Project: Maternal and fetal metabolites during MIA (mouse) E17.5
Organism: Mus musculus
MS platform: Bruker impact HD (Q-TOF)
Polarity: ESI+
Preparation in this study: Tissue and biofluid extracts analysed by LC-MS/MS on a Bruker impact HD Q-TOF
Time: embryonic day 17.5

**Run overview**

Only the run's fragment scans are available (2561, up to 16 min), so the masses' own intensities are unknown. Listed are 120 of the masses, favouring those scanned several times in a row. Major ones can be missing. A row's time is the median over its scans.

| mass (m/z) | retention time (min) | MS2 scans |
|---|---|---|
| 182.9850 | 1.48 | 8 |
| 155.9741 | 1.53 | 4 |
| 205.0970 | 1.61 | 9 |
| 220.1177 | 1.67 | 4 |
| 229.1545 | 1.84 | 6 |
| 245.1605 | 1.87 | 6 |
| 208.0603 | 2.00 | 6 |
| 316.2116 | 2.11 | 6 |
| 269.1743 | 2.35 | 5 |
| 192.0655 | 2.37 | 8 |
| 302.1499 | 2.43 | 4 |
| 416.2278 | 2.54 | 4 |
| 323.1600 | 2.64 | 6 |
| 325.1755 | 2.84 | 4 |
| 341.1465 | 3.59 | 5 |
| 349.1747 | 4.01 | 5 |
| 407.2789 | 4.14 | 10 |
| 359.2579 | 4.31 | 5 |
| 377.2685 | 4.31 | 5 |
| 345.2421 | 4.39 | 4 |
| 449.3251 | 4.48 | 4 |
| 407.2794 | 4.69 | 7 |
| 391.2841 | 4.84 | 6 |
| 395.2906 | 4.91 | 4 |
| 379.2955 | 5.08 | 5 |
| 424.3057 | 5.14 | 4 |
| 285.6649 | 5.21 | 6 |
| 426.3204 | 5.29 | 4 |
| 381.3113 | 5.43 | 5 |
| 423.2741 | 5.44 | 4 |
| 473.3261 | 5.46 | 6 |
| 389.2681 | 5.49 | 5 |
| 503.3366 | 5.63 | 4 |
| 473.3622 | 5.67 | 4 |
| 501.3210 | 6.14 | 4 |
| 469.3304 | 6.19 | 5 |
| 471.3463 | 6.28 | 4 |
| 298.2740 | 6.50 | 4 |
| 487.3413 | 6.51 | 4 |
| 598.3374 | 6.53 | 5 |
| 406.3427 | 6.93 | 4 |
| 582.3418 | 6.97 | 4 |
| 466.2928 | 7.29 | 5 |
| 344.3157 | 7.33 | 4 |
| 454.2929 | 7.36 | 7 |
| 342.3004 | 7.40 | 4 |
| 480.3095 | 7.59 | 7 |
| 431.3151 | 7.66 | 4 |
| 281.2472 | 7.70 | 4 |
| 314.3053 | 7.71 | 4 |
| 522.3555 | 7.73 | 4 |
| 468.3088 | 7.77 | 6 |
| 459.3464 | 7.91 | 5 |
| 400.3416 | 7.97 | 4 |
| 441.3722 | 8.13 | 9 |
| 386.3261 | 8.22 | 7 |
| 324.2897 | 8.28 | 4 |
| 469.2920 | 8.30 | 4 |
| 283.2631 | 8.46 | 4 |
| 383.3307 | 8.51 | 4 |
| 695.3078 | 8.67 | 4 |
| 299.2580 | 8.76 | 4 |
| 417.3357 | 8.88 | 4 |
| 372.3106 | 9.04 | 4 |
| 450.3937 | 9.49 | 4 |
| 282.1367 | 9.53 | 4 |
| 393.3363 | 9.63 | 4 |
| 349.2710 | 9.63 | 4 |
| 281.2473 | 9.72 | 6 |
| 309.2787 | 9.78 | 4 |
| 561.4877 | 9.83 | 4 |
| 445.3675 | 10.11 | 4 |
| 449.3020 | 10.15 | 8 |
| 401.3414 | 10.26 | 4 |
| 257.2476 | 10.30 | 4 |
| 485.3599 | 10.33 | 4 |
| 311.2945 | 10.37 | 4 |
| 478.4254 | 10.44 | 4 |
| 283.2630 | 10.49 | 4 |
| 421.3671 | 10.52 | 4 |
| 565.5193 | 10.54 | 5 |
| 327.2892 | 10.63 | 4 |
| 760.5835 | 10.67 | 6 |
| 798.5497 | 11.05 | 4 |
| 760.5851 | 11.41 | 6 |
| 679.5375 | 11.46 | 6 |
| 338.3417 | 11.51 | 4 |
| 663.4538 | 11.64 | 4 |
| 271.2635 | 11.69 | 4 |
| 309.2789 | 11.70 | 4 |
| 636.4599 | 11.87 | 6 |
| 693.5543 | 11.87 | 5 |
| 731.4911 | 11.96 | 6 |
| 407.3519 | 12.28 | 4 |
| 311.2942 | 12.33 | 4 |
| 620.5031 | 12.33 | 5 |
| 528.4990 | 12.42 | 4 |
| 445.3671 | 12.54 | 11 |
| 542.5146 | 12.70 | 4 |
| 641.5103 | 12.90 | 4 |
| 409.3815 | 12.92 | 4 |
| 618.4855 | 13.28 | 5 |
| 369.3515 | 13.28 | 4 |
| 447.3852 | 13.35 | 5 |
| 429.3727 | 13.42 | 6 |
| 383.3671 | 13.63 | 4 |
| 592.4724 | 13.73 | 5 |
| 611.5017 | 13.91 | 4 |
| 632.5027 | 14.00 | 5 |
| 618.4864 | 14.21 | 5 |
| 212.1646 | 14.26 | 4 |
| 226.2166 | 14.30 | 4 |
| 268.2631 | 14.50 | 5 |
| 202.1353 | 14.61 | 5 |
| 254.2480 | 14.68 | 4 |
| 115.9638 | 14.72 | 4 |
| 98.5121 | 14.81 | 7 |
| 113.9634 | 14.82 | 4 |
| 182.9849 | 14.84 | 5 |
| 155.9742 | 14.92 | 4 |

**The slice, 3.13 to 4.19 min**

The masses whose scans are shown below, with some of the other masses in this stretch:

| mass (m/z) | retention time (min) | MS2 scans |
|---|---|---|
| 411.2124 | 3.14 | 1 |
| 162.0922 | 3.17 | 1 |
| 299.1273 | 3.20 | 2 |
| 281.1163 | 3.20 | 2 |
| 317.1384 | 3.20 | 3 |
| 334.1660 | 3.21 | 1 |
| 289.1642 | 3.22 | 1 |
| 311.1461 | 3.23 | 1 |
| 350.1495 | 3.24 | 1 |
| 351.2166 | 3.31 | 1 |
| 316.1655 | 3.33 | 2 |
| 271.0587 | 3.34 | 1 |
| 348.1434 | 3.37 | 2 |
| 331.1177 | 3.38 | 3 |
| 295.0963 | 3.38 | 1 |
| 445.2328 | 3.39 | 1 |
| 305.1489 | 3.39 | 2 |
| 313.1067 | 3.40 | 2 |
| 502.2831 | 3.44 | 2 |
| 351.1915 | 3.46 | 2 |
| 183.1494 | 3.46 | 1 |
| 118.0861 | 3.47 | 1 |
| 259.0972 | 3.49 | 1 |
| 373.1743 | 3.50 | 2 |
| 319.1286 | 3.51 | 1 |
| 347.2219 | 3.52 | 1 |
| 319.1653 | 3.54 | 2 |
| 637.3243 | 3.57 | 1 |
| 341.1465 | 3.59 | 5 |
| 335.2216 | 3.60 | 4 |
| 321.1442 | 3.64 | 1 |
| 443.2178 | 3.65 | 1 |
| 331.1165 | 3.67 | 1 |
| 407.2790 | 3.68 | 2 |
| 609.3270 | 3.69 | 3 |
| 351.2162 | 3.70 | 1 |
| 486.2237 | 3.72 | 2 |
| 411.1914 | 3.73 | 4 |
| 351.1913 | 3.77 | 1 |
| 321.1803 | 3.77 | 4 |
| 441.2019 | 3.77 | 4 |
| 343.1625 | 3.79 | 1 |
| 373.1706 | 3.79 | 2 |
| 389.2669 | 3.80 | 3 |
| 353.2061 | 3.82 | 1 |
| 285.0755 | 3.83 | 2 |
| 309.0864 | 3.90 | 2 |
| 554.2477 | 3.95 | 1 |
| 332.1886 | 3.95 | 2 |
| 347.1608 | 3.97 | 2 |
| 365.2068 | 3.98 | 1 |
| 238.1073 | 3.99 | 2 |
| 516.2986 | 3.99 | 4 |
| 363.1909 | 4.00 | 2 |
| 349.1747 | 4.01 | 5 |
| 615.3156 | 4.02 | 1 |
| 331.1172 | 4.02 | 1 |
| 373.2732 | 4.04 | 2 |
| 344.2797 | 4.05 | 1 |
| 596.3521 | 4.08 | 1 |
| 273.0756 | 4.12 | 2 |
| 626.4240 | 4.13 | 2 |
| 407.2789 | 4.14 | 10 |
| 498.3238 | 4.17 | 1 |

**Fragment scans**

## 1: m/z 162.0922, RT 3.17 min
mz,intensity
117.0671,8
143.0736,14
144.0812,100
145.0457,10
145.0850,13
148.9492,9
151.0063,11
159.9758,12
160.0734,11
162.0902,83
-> Losses from the precursor: H2O to 144.0812. Small ions: 144.0812 C10H10N+.

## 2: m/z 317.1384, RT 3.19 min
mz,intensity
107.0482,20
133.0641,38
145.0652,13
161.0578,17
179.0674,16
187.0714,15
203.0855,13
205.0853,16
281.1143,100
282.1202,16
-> Ion C18H21O5+, likely [M+H]+ of C18H20O5; structure open.

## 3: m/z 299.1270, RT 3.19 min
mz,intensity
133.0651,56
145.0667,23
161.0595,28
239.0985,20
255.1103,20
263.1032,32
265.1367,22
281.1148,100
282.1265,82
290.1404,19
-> Elutes with scan 2, and together they fit one molecule, C18H20O5, as [M+H]+ there and [M+H-H2O]+ here. That would make the ion C18H19O4+.

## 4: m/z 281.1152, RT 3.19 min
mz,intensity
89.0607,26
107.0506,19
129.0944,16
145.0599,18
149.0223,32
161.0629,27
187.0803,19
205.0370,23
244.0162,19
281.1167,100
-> No annotation.

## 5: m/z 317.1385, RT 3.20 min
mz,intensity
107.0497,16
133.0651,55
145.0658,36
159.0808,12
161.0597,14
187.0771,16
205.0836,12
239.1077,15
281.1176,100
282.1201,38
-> Losses from the precursor: 2 H2O to 281.1176. Ion C18H21O5+, likely [M+H]+ of C18H20O5; structure open. A better scan would help confirm this. (p = 0.76)

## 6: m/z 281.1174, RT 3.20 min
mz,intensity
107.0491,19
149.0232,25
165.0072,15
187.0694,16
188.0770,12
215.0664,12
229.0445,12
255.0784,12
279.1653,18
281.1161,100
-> Assigned product ions: 149.0232 C8H5O3+, 107.0491 C7H7O+. Best ion formula, uncertain: C18H17O3+.

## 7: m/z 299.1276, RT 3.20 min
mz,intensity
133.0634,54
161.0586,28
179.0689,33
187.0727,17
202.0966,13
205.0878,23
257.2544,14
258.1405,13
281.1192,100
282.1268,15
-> Comes out with scan 2, and together they fit one molecule, C18H20O5, as [M+H]+ there and [M+H-H2O]+ here. So this ion is probably C18H19O4+.

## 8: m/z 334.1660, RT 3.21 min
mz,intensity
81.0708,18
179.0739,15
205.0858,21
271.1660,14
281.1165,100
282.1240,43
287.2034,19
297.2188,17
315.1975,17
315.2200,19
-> Elutes with scan 2, and together they fit one molecule, C18H20O5, as [M+H]+ there and [M+NH4]+ here. That would make the ion C18H24NO5+.

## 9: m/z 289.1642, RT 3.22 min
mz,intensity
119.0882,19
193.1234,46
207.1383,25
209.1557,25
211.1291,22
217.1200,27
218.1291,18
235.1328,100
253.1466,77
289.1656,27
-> Losses from the precursor: 3 H2O to 235.1328. Peaks explained: 235.1328 C14H19O3+, 207.1383 C13H19O2+. Best ion formula, uncertain: C14H25O6+.

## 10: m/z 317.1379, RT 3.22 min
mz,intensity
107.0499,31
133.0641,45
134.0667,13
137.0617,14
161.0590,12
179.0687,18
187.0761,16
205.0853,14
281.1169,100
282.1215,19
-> Losses from the precursor: 2 H2O to 281.1169. Ion C18H21O5+, likely [M+H]+ of C18H20O5; structure open. (p = 0.82)

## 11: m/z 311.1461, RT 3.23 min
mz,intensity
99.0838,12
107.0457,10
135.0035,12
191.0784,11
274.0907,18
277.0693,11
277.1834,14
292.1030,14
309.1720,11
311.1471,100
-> Best ion formula, uncertain: C14H24NaO6+. Another ion of the same compound would help confirm this.

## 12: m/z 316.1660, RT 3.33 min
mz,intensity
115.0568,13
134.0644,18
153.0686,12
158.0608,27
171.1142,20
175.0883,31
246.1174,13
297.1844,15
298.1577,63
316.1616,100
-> No annotation.

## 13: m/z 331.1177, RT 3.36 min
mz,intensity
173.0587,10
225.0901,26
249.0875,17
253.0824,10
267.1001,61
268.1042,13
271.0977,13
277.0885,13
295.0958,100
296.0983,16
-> Losses from the precursor: 2 H2O to 295.0958, C2H4O2 to 271.0977. The ion is C18H19O6+. A better scan would help confirm this.

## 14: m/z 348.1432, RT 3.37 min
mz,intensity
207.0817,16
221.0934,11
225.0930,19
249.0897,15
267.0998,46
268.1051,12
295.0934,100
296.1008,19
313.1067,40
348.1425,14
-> Losses from the precursor: H2O + NH3 to 313.1067. Best ion formula, uncertain: C18H22NO6+. A better scan would help confirm this.

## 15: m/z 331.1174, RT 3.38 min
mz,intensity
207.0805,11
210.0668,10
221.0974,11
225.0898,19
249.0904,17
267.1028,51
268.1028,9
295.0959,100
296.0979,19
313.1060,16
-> Losses from the precursor: H2O to 313.1060, 2 H2O to 295.0959. Ion C18H19O6+, likely [M+H]+ of C18H18O6; structure open. (p = 0.88).
Ranked candidates for C18H18O6 [M+H]+: O=C(O)CCc1ccc(O)c(-c2cc(CCC(=O)O)ccc2O)c1 0.26; O=C(O)CCc1ccc(Oc2cc(CCC(=O)O)ccc2O)cc1 0.08; not listed 0.66

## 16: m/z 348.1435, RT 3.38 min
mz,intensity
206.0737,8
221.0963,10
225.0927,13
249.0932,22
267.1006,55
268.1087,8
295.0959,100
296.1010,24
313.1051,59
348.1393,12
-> Elutes with scan 15, and the two masses fit one molecule, C18H18O6, as [M+H]+ there and [M+NH4]+ here. That would make the ion C18H22NO6+.

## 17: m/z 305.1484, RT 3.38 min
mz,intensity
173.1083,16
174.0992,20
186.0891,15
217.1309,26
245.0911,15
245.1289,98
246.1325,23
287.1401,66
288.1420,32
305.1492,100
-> Best ion formula, uncertain: C16H21N2O4+. A better scan would help confirm this.

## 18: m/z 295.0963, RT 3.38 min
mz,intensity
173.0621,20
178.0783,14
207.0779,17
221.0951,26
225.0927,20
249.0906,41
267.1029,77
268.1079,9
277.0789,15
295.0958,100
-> Appears at about the same time as scan 15, and the two masses fit one molecule, C18H18O6, as [M+H]+ there and [M+H-2H2O]+ here. So this ion is probably C18H15O4+.

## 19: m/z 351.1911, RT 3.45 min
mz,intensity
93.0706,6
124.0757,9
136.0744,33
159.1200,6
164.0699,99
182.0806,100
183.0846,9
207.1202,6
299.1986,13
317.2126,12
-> Ion C18H27N2O5+, likely [M+H]+ of C18H26N2O5; structure open. A better scan would help confirm this. (p = 0.76)

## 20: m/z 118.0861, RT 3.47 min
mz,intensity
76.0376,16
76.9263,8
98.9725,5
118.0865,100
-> The ion is C5H12NO2+.

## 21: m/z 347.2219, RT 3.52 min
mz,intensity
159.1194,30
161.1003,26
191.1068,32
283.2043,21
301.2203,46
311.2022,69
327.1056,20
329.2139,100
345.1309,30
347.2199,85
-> Best ion formula, uncertain: C21H31O4+. Some main peaks are unassigned, so the spectrum may be mixed.

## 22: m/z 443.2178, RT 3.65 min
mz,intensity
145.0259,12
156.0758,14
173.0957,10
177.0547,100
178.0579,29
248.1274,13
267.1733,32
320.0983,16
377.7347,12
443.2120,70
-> No confident match or formula.

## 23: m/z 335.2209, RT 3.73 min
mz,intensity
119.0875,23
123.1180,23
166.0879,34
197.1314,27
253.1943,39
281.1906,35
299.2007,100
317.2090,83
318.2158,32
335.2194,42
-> Losses from the precursor: H2O to 317.2090, 2 H2O to 299.2007. The ion is C20H31O4+.

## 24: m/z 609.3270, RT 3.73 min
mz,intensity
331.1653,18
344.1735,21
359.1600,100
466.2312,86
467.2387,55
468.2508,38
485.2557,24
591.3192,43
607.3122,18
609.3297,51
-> Ion C33H45N4O7+, likely [M+H]+ of C33H44N4O7; structure open. (p = 0.95)

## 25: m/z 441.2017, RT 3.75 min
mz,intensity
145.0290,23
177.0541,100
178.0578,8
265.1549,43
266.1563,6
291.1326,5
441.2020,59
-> [M+H]+ of Diferuloyl putrescine (C24H28N2O6); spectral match. c1cc(C=CC(=O)NCCCCNC(=O)C=Cc2ccc(O)c(OC)c2)cc(OC)c1O

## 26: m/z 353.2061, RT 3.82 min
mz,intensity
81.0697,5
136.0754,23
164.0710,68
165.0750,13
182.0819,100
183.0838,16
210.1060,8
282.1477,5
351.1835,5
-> Best ion formula, uncertain: C18H29N2O5+. (p = 0.71)

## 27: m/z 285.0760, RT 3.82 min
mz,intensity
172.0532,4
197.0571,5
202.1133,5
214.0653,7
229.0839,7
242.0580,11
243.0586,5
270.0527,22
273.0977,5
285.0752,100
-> The ion is C16H13O5+.

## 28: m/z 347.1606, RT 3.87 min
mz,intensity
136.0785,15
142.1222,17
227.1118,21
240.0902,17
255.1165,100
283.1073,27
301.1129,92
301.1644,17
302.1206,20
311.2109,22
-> Small ions: 142.1222 C8H16NO+.

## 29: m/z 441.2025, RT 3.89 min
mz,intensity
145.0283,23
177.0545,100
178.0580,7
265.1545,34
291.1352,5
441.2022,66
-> Fragment formulas: 265.1545 C14H21N2O3+, 177.0545 C10H9O3+. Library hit: Diferuloyl putrescine; C24H28N2O6; [M+H]+; COc1cc(C=CC(=O)NCCCCNC(=O)C=Cc2ccc(O)c(OC)c2)ccc1O.

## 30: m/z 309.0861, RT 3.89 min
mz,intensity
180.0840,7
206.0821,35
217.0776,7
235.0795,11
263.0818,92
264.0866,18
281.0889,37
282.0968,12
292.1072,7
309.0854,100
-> The ion is C17H13N2O4+. A better scan would help confirm this.

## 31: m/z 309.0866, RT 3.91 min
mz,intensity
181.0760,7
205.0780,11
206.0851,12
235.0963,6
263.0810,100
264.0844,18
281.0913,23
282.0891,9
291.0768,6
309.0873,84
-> Ion C17H13N2O4+, likely [M+H]+ of C17H12N2O4; structure open. (p = 0.94).
Ranked candidates for C17H12N2O4 [M+H]+: Flazin, O=C(O)c1cc2c([nH]c3ccccc32)c(-c2ccc(CO)o2)n1 0.46; 4-(carboxymethyl)-2-pyridin-2-ylquinoline-7-carboxylic acid, O=C(O)Cc1cc(-c2ccccn2)nc2cc(C(=O)O)ccc12 0.05; not listed 0.49

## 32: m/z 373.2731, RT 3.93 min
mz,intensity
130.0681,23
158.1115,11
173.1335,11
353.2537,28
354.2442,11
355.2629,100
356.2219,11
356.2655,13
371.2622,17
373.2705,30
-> Losses from the precursor: H2O to 355.2629. The ion is C24H37O3+.

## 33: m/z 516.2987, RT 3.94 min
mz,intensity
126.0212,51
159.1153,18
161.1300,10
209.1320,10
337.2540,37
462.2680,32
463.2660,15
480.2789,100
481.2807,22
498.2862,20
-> [M+H]+ of C26H45NO7S: taurohyocholic acid, CC(CCC(=O)NCCS(=O)(=O)O)C1CCC2C3C(O)C(O)C4CC(O)CCC4(C)C3CCC12C, or an isomer much like it. (p = 0.92). Class: Steroids and steroid derivatives.
Ranked candidates for C26H45NO7S [M+H]+: taurohyocholic acid, CC(CCC(=O)NCCS(=O)(=O)O)C1CCC2C3C(O)C(O)C4CC(O)CCC4(C)C3CCC12C 0.28; CC(CCC(=O)NCCS(=O)(=O)O)C1CCC2C3CC(O)C4CC(O)CCC4(C)C3CC(O)C12C 0.07; CC(CCC(=O)NCCS(=O)(=O)O)C1CCC2C3(O)CCC4CC(O)CCC4(C)C3CC(O)C12C 0.05; not listed 0.60

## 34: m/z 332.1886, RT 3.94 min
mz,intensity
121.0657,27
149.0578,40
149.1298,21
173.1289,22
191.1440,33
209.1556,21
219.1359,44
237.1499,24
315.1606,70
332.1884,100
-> No annotation.

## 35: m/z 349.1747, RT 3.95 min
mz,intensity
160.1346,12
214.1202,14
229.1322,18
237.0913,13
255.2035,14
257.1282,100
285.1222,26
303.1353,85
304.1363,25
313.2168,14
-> Unknown.

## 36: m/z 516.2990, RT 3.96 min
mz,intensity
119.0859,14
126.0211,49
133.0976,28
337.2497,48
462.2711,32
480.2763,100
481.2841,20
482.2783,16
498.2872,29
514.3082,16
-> Losses from the precursor: H2O to 498.2872. Ion C26H46NO7S+, likely [M+H]+ of C26H45NO7S; structure open. (p = 0.70).
Ranked candidates for C26H45NO7S [M+H]+: taurohyocholic acid, CC(CCC(=O)NCCS(=O)(=O)O)C1CCC2C3C(O)C(O)C4CC(O)CCC4(C)C3CCC12C 0.14; CC(CCC(=O)NCCS(=O)(=O)O)C1CCC2C3(O)CCC4CC(O)CCC4(C)C3CC(O)C12C 0.09; CC(CCC(=O)NCCS(=O)(=O)O)C1CCC2C3C(O)CC4CC(O)CCC4(C)C3(O)CCC12C 0.03; not listed 0.74

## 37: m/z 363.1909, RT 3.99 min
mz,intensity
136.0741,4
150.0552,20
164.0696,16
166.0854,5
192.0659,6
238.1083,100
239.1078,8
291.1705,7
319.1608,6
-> Best ion formula, uncertain: C19H27N2O5+. Another ion of the same compound would help confirm this.

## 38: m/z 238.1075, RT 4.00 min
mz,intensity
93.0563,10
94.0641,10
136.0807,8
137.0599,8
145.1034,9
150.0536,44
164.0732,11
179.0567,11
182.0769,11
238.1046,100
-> Small ions: 137.0599 C8H9O2+.

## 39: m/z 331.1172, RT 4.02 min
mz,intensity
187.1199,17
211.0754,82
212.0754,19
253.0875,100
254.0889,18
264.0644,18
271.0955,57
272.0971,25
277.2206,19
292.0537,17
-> Losses from the precursor: C2H4O2 to 271.0955. Fragments: 271.0955 C16H15O4+, 211.0754 C14H11O2+. Best ion formula, uncertain: C18H19O6+. Some main peaks are unassigned, so the spectrum may be mixed.

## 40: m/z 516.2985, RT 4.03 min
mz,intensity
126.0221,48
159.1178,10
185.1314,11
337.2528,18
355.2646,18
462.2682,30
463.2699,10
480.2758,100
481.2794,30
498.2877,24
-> [M+H]+ of C26H45NO7S: taurohyocholic acid, CC(CCC(=O)NCCS(=O)(=O)O)C1CCC2C3C(O)C(O)C4CC(O)CCC4(C)C3CCC12C, or an isomer much like it. (p = 0.92). Class: Steroids and steroid derivatives.
Ranked candidates for C26H45NO7S [M+H]+: taurohyocholic acid, CC(CCC(=O)NCCS(=O)(=O)O)C1CCC2C3C(O)C(O)C4CC(O)CCC4(C)C3CCC12C 0.28; CC(CCC(=O)NCCS(=O)(=O)O)C1CCC2C3CC(O)C4CC(O)CCC4(C)C3CC(O)C12C 0.07; CC(CCC(=O)NCCS(=O)(=O)O)C1CCC2C3(O)CCC4CC(O)CCC4(C)C3CC(O)C12C 0.05; not listed 0.60

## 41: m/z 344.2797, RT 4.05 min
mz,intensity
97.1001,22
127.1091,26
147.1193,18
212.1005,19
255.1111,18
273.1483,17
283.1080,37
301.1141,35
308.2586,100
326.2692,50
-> Losses from the precursor: H2O to 326.2692, 2 H2O to 308.2586. The ion is C19H38NO4+. Some main peaks are unassigned, so the spectrum may be mixed.

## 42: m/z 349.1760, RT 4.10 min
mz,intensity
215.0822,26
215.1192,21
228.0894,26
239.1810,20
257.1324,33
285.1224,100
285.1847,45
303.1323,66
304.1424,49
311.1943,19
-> Best ion formula, uncertain: C18H25N2O5+.

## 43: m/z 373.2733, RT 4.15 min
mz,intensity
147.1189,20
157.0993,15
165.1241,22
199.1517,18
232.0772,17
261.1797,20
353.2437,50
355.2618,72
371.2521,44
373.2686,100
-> Losses from the precursor: H2O to 355.2618.

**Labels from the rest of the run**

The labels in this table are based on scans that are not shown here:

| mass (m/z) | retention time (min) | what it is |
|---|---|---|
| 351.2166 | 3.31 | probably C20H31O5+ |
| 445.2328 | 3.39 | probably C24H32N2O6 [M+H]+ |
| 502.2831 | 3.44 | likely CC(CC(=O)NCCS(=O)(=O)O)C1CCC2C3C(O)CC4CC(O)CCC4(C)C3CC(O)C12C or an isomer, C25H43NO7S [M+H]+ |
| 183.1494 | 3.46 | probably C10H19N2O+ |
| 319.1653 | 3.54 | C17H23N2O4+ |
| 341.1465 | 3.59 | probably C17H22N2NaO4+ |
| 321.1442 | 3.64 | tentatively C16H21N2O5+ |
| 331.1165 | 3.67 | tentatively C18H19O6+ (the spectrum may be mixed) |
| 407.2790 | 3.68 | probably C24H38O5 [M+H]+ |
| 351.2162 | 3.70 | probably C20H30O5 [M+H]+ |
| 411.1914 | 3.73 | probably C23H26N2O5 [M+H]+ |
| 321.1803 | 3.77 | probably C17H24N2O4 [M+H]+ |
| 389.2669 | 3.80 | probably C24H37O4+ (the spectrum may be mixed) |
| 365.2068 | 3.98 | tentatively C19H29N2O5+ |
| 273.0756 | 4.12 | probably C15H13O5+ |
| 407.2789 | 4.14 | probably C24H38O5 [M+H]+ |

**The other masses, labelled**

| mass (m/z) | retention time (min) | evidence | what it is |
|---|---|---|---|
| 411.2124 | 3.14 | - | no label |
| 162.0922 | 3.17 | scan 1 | no label |
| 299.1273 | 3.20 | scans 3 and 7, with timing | probably [M+H-H2O]+ of the molecule that gives 317.1384 (C18H20O5) |
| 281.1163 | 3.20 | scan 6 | tentatively C18H17O3+ |
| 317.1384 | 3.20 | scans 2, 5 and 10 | probably C18H20O5 [M+H]+ |
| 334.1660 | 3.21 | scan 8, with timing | probably [M+NH4]+ of the molecule that gives 317.1384 (C18H20O5) |
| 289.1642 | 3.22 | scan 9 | tentatively C14H25O6+ |
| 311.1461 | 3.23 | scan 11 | tentatively C14H24NaO6+ |
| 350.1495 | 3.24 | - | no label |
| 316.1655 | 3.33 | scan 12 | no label |
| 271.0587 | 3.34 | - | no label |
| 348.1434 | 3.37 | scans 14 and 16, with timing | probably [M+NH4]+ of the molecule that gives 331.1177 (C18H18O6) |
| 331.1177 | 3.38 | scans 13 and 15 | probably C18H18O6 [M+H]+ |
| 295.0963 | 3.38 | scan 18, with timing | probably [M+H-2H2O]+ of the molecule that gives 331.1177 (C18H18O6) |
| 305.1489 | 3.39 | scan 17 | tentatively C16H21N2O4+ |
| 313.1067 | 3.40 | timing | probably [M+H-H2O]+ of the molecule that gives 331.1177 (C18H18O6) |
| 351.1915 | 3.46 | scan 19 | probably C18H26N2O5 [M+H]+ |
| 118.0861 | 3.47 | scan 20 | probably C5H12NO2+ |
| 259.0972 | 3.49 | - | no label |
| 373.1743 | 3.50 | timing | probably [M+Na]+ of the molecule that gives 351.1915 (C18H26N2O5) |
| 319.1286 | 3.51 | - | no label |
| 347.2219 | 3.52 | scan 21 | tentatively C21H31O4+ (the spectrum may be mixed) |
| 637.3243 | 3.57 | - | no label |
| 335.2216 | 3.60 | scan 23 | probably C20H31O4+ |
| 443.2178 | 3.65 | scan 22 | no label |
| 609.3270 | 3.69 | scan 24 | probably C33H44N4O7 [M+H]+ |
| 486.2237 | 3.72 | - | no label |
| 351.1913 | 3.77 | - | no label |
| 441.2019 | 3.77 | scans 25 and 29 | putatively Diferuloyl putrescine, C24H28N2O6 [M+H]+ |
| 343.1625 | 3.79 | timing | probably [M+Na]+ of the molecule that gives 321.1803 (C17H24N2O4) |
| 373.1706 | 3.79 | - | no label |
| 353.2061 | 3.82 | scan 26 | tentatively C18H29N2O5+ |
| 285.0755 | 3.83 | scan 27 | probably C16H13O5+ |
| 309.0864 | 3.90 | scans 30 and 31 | probably C17H12N2O4 [M+H]+ |
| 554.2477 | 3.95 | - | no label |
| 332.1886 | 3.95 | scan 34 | no label |
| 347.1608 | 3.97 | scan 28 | no label |
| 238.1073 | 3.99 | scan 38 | no label |
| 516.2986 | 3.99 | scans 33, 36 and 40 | taurohyocholic acid or an isomer, C26H45NO7S [M+H]+ |
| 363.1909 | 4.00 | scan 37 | tentatively C19H27N2O5+ |
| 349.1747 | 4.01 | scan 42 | tentatively C18H25N2O5+ |
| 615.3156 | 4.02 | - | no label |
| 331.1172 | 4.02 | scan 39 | tentatively C18H19O6+ (the spectrum may be mixed) |
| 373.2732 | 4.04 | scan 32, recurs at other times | probably C24H37O3+ (perhaps background, or a peak's tail) |
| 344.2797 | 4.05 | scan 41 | probably C19H38NO4+ (the spectrum may be mixed) |
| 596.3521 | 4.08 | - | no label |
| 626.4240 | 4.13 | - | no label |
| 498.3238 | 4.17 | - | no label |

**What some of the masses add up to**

- At 3.20 min, 3 masses probably come from one molecule, C18H20O5: 317.1384 [M+H]+, 334.1660 [M+NH4]+ and 299.1273 [M+H-H2O]+.
- At 3.38 min, 4 masses probably come from one molecule, C18H18O6: 331.1177 [M+H]+, 348.1434 [M+NH4]+, 313.1067 [M+H-H2O]+ and 295.0963 [M+H-2H2O]+.
- At 3.46 min, 2 masses probably come from one molecule, C18H26N2O5: 351.1915 [M+H]+ and 373.1743 [M+Na]+.
- At 3.77 min, 2 masses probably come from one molecule, C17H24N2O4: 321.1803 [M+H]+ and 343.1625 [M+Na]+.